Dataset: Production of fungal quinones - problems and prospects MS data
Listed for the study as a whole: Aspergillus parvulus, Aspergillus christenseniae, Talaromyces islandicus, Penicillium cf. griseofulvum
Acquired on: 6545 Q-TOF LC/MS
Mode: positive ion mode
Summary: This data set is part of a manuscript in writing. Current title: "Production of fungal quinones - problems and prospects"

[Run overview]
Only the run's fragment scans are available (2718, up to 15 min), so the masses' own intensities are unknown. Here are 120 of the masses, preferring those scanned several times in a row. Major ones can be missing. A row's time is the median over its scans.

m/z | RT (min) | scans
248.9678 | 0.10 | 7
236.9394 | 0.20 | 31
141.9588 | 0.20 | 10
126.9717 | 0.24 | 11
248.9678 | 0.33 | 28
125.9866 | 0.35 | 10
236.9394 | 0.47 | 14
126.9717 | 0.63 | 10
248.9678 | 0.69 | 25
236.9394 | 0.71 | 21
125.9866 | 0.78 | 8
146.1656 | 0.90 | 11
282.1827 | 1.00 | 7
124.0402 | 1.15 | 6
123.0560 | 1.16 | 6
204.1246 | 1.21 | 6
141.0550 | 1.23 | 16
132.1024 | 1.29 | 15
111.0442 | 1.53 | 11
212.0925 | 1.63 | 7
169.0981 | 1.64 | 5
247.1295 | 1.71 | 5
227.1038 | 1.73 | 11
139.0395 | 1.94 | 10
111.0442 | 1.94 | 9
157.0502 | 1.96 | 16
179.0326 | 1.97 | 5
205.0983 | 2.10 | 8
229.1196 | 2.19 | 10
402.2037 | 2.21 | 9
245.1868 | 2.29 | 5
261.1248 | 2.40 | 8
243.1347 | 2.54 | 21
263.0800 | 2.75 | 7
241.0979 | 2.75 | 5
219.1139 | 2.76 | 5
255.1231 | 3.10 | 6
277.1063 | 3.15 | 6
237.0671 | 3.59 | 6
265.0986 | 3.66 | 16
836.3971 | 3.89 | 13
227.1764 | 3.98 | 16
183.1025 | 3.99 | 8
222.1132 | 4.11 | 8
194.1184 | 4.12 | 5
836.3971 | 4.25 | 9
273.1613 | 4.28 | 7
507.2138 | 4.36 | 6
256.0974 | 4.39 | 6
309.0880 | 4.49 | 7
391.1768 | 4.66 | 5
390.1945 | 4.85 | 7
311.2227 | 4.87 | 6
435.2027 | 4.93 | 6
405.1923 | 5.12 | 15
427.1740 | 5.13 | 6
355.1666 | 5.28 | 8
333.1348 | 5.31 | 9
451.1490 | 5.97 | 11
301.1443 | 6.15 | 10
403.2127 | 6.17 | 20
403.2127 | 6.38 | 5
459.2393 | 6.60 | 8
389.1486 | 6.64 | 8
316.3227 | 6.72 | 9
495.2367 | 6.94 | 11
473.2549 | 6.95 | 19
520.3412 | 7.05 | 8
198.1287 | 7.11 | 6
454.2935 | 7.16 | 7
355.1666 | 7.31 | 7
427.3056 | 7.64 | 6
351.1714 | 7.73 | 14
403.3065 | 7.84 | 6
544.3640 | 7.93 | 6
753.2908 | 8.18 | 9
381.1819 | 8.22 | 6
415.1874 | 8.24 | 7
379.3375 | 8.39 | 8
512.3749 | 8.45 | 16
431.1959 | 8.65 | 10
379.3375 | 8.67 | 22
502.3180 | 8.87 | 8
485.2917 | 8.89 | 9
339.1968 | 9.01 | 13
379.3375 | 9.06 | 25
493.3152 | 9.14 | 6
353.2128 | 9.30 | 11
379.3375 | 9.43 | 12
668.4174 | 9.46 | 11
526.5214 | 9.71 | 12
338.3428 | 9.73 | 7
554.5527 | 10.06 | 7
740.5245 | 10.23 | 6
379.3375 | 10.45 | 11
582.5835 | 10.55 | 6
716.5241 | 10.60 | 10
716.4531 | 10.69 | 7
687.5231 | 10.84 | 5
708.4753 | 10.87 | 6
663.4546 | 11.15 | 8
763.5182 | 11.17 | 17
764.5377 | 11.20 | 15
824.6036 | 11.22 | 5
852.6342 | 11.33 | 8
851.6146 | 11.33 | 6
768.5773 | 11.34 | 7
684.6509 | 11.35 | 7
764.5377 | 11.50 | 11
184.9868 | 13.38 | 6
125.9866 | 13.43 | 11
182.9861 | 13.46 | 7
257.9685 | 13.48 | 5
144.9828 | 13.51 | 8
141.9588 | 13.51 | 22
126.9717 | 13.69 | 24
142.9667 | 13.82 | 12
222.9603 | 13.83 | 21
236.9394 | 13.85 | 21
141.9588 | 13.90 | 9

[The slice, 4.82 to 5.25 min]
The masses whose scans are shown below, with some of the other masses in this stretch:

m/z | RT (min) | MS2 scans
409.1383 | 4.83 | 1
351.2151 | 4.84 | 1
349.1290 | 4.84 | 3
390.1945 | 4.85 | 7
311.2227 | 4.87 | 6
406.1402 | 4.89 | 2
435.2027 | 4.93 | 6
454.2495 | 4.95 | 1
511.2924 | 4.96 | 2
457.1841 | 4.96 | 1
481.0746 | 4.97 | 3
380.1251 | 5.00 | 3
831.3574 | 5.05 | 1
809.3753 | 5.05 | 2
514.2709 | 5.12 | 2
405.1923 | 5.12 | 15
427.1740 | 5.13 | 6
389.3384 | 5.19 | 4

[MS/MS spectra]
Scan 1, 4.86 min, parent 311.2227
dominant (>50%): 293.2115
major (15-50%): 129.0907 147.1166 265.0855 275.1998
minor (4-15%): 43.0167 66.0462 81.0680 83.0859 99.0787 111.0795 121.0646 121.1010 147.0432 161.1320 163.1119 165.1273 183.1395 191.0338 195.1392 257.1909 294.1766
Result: The ion is C18H31O4+.
Ranked candidates for C18H30O4 [M+H]+:
CC12CCCC(O1)C(CC=CCCCCCCCC(=O)O)O2 6%
none of these 94%
Annotated peaks:
43.0167 C2H3O+
83.0859 C6H11+
111.0795 C7H11O+
121.0646 C8H9O+
121.1010 C9H13+
129.0907 C7H13O2+
147.0432 C9H7O2+
147.1166 C11H15+
161.1320 C12H17+
163.1119 C11H15O+
165.1273 C11H17O+
257.1909 C18H25O+ loss of 3 H2O
275.1998 C18H27O2+ loss of 2 H2O
293.2115 C18H29O3+ loss of H2O

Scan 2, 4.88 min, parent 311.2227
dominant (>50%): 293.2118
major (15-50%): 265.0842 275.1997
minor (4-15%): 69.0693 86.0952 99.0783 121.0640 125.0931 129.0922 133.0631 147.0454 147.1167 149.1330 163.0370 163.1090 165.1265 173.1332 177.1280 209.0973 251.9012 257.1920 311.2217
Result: Ion C18H31O4+, likely [M+H]+ of C18H30O4; structure open.
Annotated peaks:
69.0693 C5H9+
121.0640 C8H9O+
147.1167 C11H15+
149.1330 C11H17+
165.1265 C11H17O+
177.1280 C12H17O+
275.1997 C18H27O2+ loss of 2 H2O
293.2118 C18H29O3+ loss of H2O
311.2217 C18H31O4+ precursor

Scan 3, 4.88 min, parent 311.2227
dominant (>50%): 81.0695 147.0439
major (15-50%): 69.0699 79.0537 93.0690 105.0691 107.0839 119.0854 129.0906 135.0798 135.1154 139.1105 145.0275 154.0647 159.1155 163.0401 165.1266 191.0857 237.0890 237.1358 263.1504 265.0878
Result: Small ions: 119.0854 C9H11+, 105.0691 C8H9+, 93.0690 C7H9+, 81.0695 C6H9+, 79.0537 C6H7+, 69.0699 C5H9+.

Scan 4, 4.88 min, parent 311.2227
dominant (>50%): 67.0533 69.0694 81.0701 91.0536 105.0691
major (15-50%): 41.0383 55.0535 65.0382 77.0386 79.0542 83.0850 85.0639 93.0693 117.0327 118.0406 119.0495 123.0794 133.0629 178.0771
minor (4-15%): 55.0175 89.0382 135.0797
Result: Ion C18H31O4+, likely [M+H]+ of C18H30O4; structure open.
Annotated peaks:
41.0383 C3H5+
55.0175 C3H3O+
55.0535 C4H7+
65.0382 C5H5+
67.0533 C5H7+
69.0694 C5H9+
77.0386 C6H5+
79.0542 C6H7+
81.0701 C6H9+
83.0850 C6H11+
85.0639 C5H9O+
89.0382 C7H5+
91.0536 C7H7+
93.0693 C7H9+
105.0691 C8H9+
117.0327 C8H5O+
118.0406 C8H6O+•
119.0495 C8H7O+
123.0794 C8H11O+
135.0797 C9H11O+

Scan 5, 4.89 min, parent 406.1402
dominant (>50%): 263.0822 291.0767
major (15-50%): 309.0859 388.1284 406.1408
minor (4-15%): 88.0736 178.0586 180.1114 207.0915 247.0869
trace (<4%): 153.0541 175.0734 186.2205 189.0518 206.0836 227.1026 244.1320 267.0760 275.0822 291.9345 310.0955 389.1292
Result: Tentative formulas, best first: C22H20N3O5+, score 0.38. Mass differences fit H2O to 388.1284.

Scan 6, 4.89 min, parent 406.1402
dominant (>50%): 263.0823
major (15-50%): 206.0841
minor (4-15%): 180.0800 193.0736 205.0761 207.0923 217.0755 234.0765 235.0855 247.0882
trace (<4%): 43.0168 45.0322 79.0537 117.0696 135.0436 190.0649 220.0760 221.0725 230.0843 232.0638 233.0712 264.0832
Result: Likely metal adduct ion.

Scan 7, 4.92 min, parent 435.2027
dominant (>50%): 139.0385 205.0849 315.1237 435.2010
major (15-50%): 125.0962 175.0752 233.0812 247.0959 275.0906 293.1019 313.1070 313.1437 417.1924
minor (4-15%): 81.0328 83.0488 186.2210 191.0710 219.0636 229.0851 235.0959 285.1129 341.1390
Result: Tentatively Asteltoxin B, CCC1OC2OC(C3OC3C=CC=Cc3oc(=O)cc(OC)c3C)C(O)C2(C)C1(C)O or a related isomer (C23H30O8, [M+H]+).
Ranked candidates for C23H30O8 [M+H]+:
Asteltoxin B, CCC1OC2OC(C3OC3C=CC=Cc3oc(=O)cc(OC)c3C)C(O)C2(C)C1(C)O 19%
CCC1OC2OC3C(O)C(C=CC=Cc4oc(=O)cc(OC)c4C)OC3C2(C)C1(C)O 14%
CCC1OC2(C)C(O)C(C3OC3C=CC=Cc3oc(=O)cc(OC)c3C)OC1(C)C2O (in silico) 3%
none of these 64%
Annotated peaks:
81.0328 C5H5O+
83.0488 C5H7O+
125.0962 C8H13O+
139.0385 C7H7O3+
175.0752 C11H11O2+
191.0710 C11H11O3+
205.0849 C12H13O3+
219.0636 C12H11O4+
229.0851 C14H13O3+
233.0812 C13H13O4+
235.0959 C13H15O4+
247.0959 C14H15O4+
275.0906 C15H15O5+
285.1129 C17H17O4+
293.1019 C15H17O6+
313.1437 C19H21O4+
315.1237 C18H19O5+
341.1390 C20H21O5+
435.2010 C23H31O8+ precursor

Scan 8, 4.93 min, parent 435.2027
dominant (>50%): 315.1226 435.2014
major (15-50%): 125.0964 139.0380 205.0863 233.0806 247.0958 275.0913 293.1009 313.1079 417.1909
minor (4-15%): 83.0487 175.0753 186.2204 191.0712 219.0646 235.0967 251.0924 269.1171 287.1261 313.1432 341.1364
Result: Tentatively Asteltoxin B, CCC1OC2OC(C3OC3C=CC=Cc3oc(=O)cc(OC)c3C)C(O)C2(C)C1(C)O or a related isomer (C23H30O8, [M+H]+).
Ranked candidates for C23H30O8 [M+H]+:
Asteltoxin B, CCC1OC2OC(C3OC3C=CC=Cc3oc(=O)cc(OC)c3C)C(O)C2(C)C1(C)O 19%
CCC1OC2OC3C(O)C(C=CC=Cc4oc(=O)cc(OC)c4C)OC3C2(C)C1(C)O 14%
CCC1OC2(C)C(O)C(C3OC3C=CC=Cc3oc(=O)cc(OC)c3C)OC1(C)C2O (in silico) 3%
none of these 64%
Annotated peaks:
83.0487 C5H7O+
125.0964 C8H13O+
139.0380 C7H7O3+
175.0753 C11H11O2+
205.0863 C12H13O3+
219.0646 C12H11O4+
233.0806 C13H13O4+
235.0967 C13H15O4+
247.0958 C14H15O4+
269.1171 C17H17O3+
275.0913 C15H15O5+
287.1261 C17H19O4+
293.1009 C15H17O6+
313.1432 C19H21O4+
315.1226 C18H19O5+
341.1364 C20H21O5+
417.1909 C23H29O7+ loss of H2O
435.2014 C23H31O8+ precursor

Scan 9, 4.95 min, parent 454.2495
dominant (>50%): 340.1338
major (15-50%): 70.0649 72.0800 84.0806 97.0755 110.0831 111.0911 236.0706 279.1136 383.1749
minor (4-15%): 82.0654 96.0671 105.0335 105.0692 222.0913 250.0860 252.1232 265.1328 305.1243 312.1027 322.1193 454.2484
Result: Small ions: 111.0911 C6H11N2+, 105.0692 C8H9+, 97.0755 C5H9N2+, 84.0806 C5H10N+, 82.0654 C5H8N+, 72.0800 C4H10N+, 70.0649 C4H8N+.

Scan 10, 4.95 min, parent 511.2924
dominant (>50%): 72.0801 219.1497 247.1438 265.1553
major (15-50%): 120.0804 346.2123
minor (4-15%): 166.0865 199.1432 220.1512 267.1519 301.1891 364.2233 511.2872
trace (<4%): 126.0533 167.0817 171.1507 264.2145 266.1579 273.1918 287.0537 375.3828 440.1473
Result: [M+H]+ of C28H38N4O5; probably Bilaid A, CC(C)C(NC(=O)C(N)Cc1ccccc1)C(=O)NC(C(=O)NC(Cc1ccccc1)C(=O)O)C(C)C or a near isomer.
Annotated peaks:
72.0801 C4H10N+
120.0804 C8H10N+
166.0865 C9H12NO2+
199.1432 C10H19N2O2+
219.1497 C13H19N2O+
247.1438 C14H19N2O2+
265.1553 C14H21N2O3+
301.1891 C18H25N2O2+
346.2123 C19H28N3O3+
511.2872 C28H39N4O5+ precursor

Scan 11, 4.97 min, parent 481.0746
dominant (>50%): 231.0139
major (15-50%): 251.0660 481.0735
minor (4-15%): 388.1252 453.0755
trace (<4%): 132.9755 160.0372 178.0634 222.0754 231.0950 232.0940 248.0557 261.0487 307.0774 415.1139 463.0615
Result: Ion C20H21N2O8S2+, likely [M+H]+ of C20H20N2O8S2; structure open.
Ranked candidates for C20H20N2O8S2 [M+H]+:
Gliovirin, COc1ccc(C2SSC34CC56OC5C=CC(O)C6ON3C(=O)C2NC4=O)c(O)c1OC 43%
none of these 57%
Annotated peaks:
388.1252 C19H20N2O7+•
453.0755 C19H21N2O7S2+ loss of CO
481.0735 C20H21N2O8S2+ precursor

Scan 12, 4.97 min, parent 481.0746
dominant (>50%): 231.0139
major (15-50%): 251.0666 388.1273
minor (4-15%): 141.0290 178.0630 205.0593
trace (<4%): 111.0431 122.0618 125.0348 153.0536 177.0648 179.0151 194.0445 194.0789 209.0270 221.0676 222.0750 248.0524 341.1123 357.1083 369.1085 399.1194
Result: Ion formula probably C20H21N2O8S2+.
Ranked candidates for C20H20N2O8S2 [M+H]+:
Gliovirin, COc1ccc(C2SSC34CC56OC5C=CC(O)C6ON3C(=O)C2NC4=O)c(O)c1OC 43%
none of these 57%
Annotated peaks:
141.0290 C5H5N2O3+
205.0593 C10H9N2O3+
388.1273 C19H20N2O7+•

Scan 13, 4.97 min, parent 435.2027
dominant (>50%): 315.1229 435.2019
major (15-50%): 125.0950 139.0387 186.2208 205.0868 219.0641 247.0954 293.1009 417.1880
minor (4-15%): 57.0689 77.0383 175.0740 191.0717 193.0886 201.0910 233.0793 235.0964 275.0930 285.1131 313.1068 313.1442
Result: Tentatively Asteltoxin B, CCC1OC2OC(C3OC3C=CC=Cc3oc(=O)cc(OC)c3C)C(O)C2(C)C1(C)O or a related isomer (C23H30O8, [M+H]+).
Ranked candidates for C23H30O8 [M+H]+:
Asteltoxin B, CCC1OC2OC(C3OC3C=CC=Cc3oc(=O)cc(OC)c3C)C(O)C2(C)C1(C)O 18%
CCC1OC2OC3C(O)C(C=CC=Cc4oc(=O)cc(OC)c4C)OC3C2(C)C1(C)O 14%
CCC1OC2(C)C(O)C(C3OC3C=CC=Cc3oc(=O)cc(OC)c3C)OC1(C)C2O (in silico) 3%
none of these 65%
Annotated peaks:
57.0689 C4H9+
77.0383 C6H5+
125.0950 C8H13O+
139.0387 C7H7O3+
175.0740 C11H11O2+
201.0910 C13H13O2+
219.0641 C12H11O4+
233.0793 C13H13O4+
235.0964 C13H15O4+
247.0954 C14H15O4+
285.1131 C17H17O4+
293.1009 C15H17O6+
313.1442 C19H21O4+
315.1229 C18H19O5+
417.1880 C23H29O7+ loss of H2O
435.2019 C23H31O8+ precursor

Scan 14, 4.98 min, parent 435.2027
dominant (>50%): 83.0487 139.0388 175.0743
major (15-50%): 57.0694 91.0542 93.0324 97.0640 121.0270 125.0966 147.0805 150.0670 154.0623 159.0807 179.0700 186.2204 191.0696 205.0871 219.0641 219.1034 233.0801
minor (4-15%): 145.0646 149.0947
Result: Ion C23H31O8+, likely [M+H]+ of C23H30O8; structure open.
Ranked candidates for C23H30O8 [M+H]+:
Asteltoxin B, CCC1OC2OC(C3OC3C=CC=Cc3oc(=O)cc(OC)c3C)C(O)C2(C)C1(C)O 10%
Aurovertin F, COc1cc(=O)oc(C=CC=CC=CC2OC3(C)C(C(C)O)OC(C)(C2O)C3O)c1C 4%
CCC1OC2OC3C(O)C(C=CC=Cc4oc(=O)cc(OC)c4C)OC3C2(C)C1(C)O 3%
none of these 83%
Annotated peaks:
57.0694 C4H9+
83.0487 C5H7O+
91.0542 C7H7+
93.0324 C6H5O+
97.0640 C6H9O+
121.0270 C7H5O2+
125.0966 C8H13O+
139.0388 C7H7O3+
145.0646 C10H9O+
147.0805 C10H11O+
149.0947 C10H13O+
150.0670 C9H10O2+•
154.0623 C8H10O3+•
159.0807 C11H11O+
175.0743 C11H11O2+
179.0700 C10H11O3+
191.0696 C11H11O3+
219.0641 C12H11O4+
233.0801 C13H13O4+

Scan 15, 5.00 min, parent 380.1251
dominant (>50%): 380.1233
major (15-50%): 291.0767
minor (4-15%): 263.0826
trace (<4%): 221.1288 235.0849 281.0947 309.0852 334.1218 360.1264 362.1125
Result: Ion C20H18N3O5+, likely [M+H]+ of C20H17N3O5; structure open.
Ranked candidates for C20H17N3O5 [M+H]+:
CC(NC(=O)CN1C(=O)c2ccccc2N2C(=O)c3ccccc3C12)C(=O)O (in silico) 13%
CC(NC(=O)c1cccc(Nc2c(Nc3ccccc3)c(=O)c2=O)c1)C(=O)O 6%
COC(=O)CNC(=O)CN1C(=O)c2ccccc2N2C(=O)c3ccccc3C12 5%
none of these 76%
Annotated peaks:
235.0849 C15H11N2O+
291.0767 C17H11N2O3+ loss of C3H7NO2
362.1125 C20H16N3O4+ loss of H2O
380.1233 C20H18N3O5+ precursor

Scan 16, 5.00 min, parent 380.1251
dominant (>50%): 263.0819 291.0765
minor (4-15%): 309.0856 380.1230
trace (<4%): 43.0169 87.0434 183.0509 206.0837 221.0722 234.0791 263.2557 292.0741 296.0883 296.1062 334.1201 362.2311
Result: Ion C20H18N3O5+, likely [M+H]+ of C20H17N3O5; structure open.
Ranked candidates for C20H17N3O5 [M+H]+:
CC(NC(=O)CN1C(=O)c2ccccc2N2C(=O)c3ccccc3C12)C(=O)O (in silico) 13%
CC(NC(=O)c1cccc(Nc2c(Nc3ccccc3)c(=O)c2=O)c1)C(=O)O 6%
COC(=O)CNC(=O)CN1C(=O)c2ccccc2N2C(=O)c3ccccc3C12 5%
none of these 76%
Annotated peaks:
263.0819 C16H11N2O2+
291.0765 C17H11N2O3+ loss of C3H7NO2
309.0856 C17H13N2O4+ loss of C3H5NO
380.1230 C20H18N3O5+ precursor

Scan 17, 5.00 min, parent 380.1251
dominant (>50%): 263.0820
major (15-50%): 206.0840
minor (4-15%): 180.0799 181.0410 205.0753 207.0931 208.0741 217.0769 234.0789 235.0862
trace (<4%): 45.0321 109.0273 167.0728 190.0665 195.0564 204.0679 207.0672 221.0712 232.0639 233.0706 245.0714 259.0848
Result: Ion C20H18N3O5+, likely [M+H]+ of C20H17N3O5; structure open. This scan alone may not settle the call.
Ranked candidates for C20H17N3O5 [M+H]+:
CC(NC(=O)CN1C(=O)c2ccccc2N2C(=O)c3ccccc3C12)C(=O)O (in silico) 9%
CC(NC(=O)c1cccc(Nc2c(Nc3ccccc3)c(=O)c2=O)c1)C(=O)O 5%
COC(=O)CNC(=O)CN1C(=O)c2ccccc2N2C(=O)c3ccccc3C12 4%
none of these 82%
Annotated peaks:
180.0799 C13H10N+
205.0753 C14H9N2+
206.0840 C14H10N2+•
208.0741 C14H10NO+
235.0862 C15H11N2O+
263.0820 C16H11N2O2+

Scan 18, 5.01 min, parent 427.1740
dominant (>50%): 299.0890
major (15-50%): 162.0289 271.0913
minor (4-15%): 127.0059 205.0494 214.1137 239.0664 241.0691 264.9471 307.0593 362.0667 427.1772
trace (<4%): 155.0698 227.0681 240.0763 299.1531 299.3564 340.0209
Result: [M+Na]+ of C22H28O7; probably Asteltoxin C, COc1cc(=O)oc(C=CC=CC=CC2OC3OC(C)C(C)(O)C3(C)C2O)c1C or a near isomer. Class: Furofurans.
Ranked candidates for C22H28O7 [M+Na]+:
Asteltoxin C, COc1cc(=O)oc(C=CC=CC=CC2OC3OC(C)C(C)(O)C3(C)C2O)c1C 37%
none of these 63%
Annotated peaks:
162.0289 C7H7NaO3+•
205.0494 C11H9O4+
239.0664 C13H12NaO3+
271.0913 C14H16NaO4+

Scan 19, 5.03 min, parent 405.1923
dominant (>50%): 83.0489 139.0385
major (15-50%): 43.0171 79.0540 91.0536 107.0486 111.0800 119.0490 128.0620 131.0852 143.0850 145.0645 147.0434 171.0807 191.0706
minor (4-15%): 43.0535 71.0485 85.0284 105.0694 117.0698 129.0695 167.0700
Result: Elutes with scan 18, and together they fit one molecule, C22H28O7, as [M+Na]+ there and [M+H]+ here. Putatively Asteltoxin C (C22H28O7, [M+H]+): c1(=O)cc(OC)c(C)c(C=CC=CC=CC2OC3OC(C)C(C)(O)C3(C)C2O)o1. Compound class: Organoheterocyclic compounds / Furofurans.
Annotated peaks:
43.0171 C2H3O+
71.0485 C4H7O+
79.0540 C6H7+
83.0489 C5H7O+
85.0284 C4H5O2+
91.0536 C7H7+
105.0694 C8H9+
107.0486 C7H7O+
111.0800 C7H11O+
117.0698 C9H9+
119.0490 C8H7O+
128.0620 C10H8+•
129.0695 C10H9+
131.0852 C10H11+
139.0385 C7H7O3+
143.0850 C11H11+
145.0645 C10H9O+
147.0434 C9H7O2+
167.0700 C9H11O3+
171.0807 C12H11O+
191.0706 C11H11O3+

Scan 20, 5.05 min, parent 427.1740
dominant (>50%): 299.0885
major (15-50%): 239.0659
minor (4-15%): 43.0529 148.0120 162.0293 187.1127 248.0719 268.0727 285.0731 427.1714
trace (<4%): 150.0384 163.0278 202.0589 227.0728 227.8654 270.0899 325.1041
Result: Tentatively Asteltoxin C, COc1cc(=O)oc(C=CC=CC=CC2OC3OC(C)C(C)(O)C3(C)C2O)c1C or a related isomer (C22H28O7, [M+Na]+).
Ranked candidates for C22H28O7 [M+Na]+:
Asteltoxin C, COc1cc(=O)oc(C=CC=CC=CC2OC3OC(C)C(C)(O)C3(C)C2O)c1C 33%
none of these 67%
Annotated peaks:
239.0659 C13H12NaO3+
427.1714 C22H28NaO7+ precursor

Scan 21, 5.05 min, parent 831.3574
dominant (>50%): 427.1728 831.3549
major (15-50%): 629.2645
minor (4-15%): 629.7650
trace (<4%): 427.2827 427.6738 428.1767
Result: Elutes with scan 18, and the two masses fit one molecule, C22H28O7, as [M+Na]+ there and [2M+Na]+ here. Tentatively Asteltoxin C, COc1cc(=O)oc(C=CC=CC=CC2OC3OC(C)C(C)(O)C3(C)C2O)c1C or a related isomer (C22H28O7, [2M+Na]+). Class: Furofurans. This ion alone may not settle the call.

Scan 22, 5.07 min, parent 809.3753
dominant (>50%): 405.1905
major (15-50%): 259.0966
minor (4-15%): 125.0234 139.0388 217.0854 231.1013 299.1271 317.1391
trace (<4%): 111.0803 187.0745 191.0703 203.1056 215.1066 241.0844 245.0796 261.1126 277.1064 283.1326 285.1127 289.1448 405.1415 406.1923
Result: Elutes with scan 18, and the two masses fit one molecule, C22H28O7, as [M+Na]+ there and [2M+H]+ here. That would make the ion C44H57O14+.
Annotated peaks:
125.0234 C6H5O3+
139.0388 C7H7O3+
217.0854 C13H13O3+
231.1013 C14H15O3+
259.0966 C15H15O4+
299.1271 C18H19O4+
317.1391 C18H21O5+
405.1905 C22H29O7+

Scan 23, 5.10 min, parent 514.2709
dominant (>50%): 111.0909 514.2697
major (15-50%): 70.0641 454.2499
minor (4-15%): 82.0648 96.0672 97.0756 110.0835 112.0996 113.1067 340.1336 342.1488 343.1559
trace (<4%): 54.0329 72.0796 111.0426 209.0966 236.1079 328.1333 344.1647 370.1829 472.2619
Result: Small ions: 113.1067 C6H13N2+, 111.0909 C6H11N2+, 97.0756 C5H9N2+, 82.0648 C5H8N+, 70.0641 C4H8N+.

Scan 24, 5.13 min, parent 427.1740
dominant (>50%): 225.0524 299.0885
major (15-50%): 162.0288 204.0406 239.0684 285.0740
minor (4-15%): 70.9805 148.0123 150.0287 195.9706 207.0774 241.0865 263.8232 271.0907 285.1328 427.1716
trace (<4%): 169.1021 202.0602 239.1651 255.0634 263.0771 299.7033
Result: [M+Na]+ of C22H28O7; best candidate, uncertain: Asteltoxin C, COc1cc(=O)oc(C=CC=CC=CC2OC3OC(C)C(C)(O)C3(C)C2O)c1C.
Ranked candidates for C22H28O7 [M+Na]+:
Asteltoxin C, COc1cc(=O)oc(C=CC=CC=CC2OC3OC(C)C(C)(O)C3(C)C2O)c1C 55%
Varioxiranol L, CCC1OC2OC(C=CC=CC=Cc3cc(OC)cc(=O)o3)C(O)C2(C)C1(C)O 10%
none of these 35%
Annotated peaks:
162.0288 C7H7NaO3+•
204.0406 C11H8O4+•
207.0774 C13H12NaO+
241.0865 C15H13O3+
285.1328 C14H21O6+
427.1716 C22H28NaO7+ precursor

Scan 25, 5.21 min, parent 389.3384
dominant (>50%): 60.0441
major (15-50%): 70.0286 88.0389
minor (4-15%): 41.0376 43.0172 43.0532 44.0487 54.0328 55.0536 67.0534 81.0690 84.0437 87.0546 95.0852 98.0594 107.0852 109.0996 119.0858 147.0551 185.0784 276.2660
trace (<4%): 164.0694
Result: Ion C21H45N2O4+, likely [M+H]+ of C21H44N2O4; structure open.
Annotated peaks:
41.0376 C3H5+
43.0172 C2H3O+
43.0532 C3H7+
44.0487 C2H6N+
54.0328 C3H4N+
55.0536 C4H7+
60.0441 C2H6NO+
67.0534 C5H7+
70.0286 C3H4NO+
81.0690 C6H9+
84.0437 C4H6NO+
87.0546 C3H7N2O+
88.0389 C3H6NO2+
95.0852 C7H11+
98.0594 C5H8NO+
107.0852 C8H11+
119.0858 C9H11+
276.2660 C19H34N+

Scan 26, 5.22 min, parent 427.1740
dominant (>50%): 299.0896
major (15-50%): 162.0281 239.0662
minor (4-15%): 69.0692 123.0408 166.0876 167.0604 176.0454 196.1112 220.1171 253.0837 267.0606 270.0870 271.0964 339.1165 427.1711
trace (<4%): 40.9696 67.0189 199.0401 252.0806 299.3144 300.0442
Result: [M+Na]+ of C22H28O7; probably Asteltoxin C, COc1cc(=O)oc(C=CC=CC=CC2OC3OC(C)C(C)(O)C3(C)C2O)c1C or a near isomer. Class: Furofurans.
Ranked candidates for C22H28O7 [M+Na]+:
Asteltoxin C, COc1cc(=O)oc(C=CC=CC=CC2OC3OC(C)C(C)(O)C3(C)C2O)c1C 37%
none of these 63%
Annotated peaks:
69.0692 C5H9+
123.0408 C5H8NaO2+
162.0281 C7H7NaO3+•
239.0662 C13H12NaO3+
267.0606 C14H12NaO4+
271.0964 C16H15O4+
427.1711 C22H28NaO7+ precursor

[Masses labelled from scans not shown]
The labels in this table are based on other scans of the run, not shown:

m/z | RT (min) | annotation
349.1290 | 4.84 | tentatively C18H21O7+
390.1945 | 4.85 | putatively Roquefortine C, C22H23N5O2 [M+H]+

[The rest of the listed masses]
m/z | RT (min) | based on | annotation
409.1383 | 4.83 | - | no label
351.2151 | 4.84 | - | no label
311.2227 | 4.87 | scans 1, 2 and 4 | probably C18H30O4 [M+H]+
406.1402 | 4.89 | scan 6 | probably a metal adduct ion
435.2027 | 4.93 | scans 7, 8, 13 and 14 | tentatively Asteltoxin B or an isomer, C23H30O8 [M+H]+
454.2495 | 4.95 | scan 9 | no label
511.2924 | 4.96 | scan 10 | likely Bilaid A or an isomer, C28H38N4O5 [M+H]+
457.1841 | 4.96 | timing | probably [M+Na]+ of the molecule that gives 435.2027 (tentatively Asteltoxin B or an isomer)
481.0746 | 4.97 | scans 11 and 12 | probably C20H20N2O8S2 [M+H]+
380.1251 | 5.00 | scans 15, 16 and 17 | probably C20H17N3O5 [M+H]+
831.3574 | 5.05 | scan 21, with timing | probably [2M+Na]+ of the molecule that gives 405.1923 (putatively Asteltoxin C)
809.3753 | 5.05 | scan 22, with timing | probably [2M+H]+ of the molecule that gives 405.1923 (putatively Asteltoxin C)
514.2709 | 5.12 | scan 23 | no label
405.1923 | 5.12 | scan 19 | putatively Asteltoxin C, C22H28O7 [M+H]+
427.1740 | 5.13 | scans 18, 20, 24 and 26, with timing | probably [M+Na]+ of the molecule that gives 405.1923 (putatively Asteltoxin C)
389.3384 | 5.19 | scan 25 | probably C21H44N2O4 [M+H]+

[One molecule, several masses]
- At 4.93 min, 2 masses probably come from one molecule, tentatively Asteltoxin B or an isomer (C23H30O8): 435.2027 [M+H]+ and 457.1841 [M+Na]+.
- At 5.12 min, 4 masses probably come from one molecule, putatively Asteltoxin C (C22H28O7): 405.1923 [M+H]+, 427.1740 [M+Na]+, 809.3753 [2M+H]+ and 831.3574 [2M+Na]+.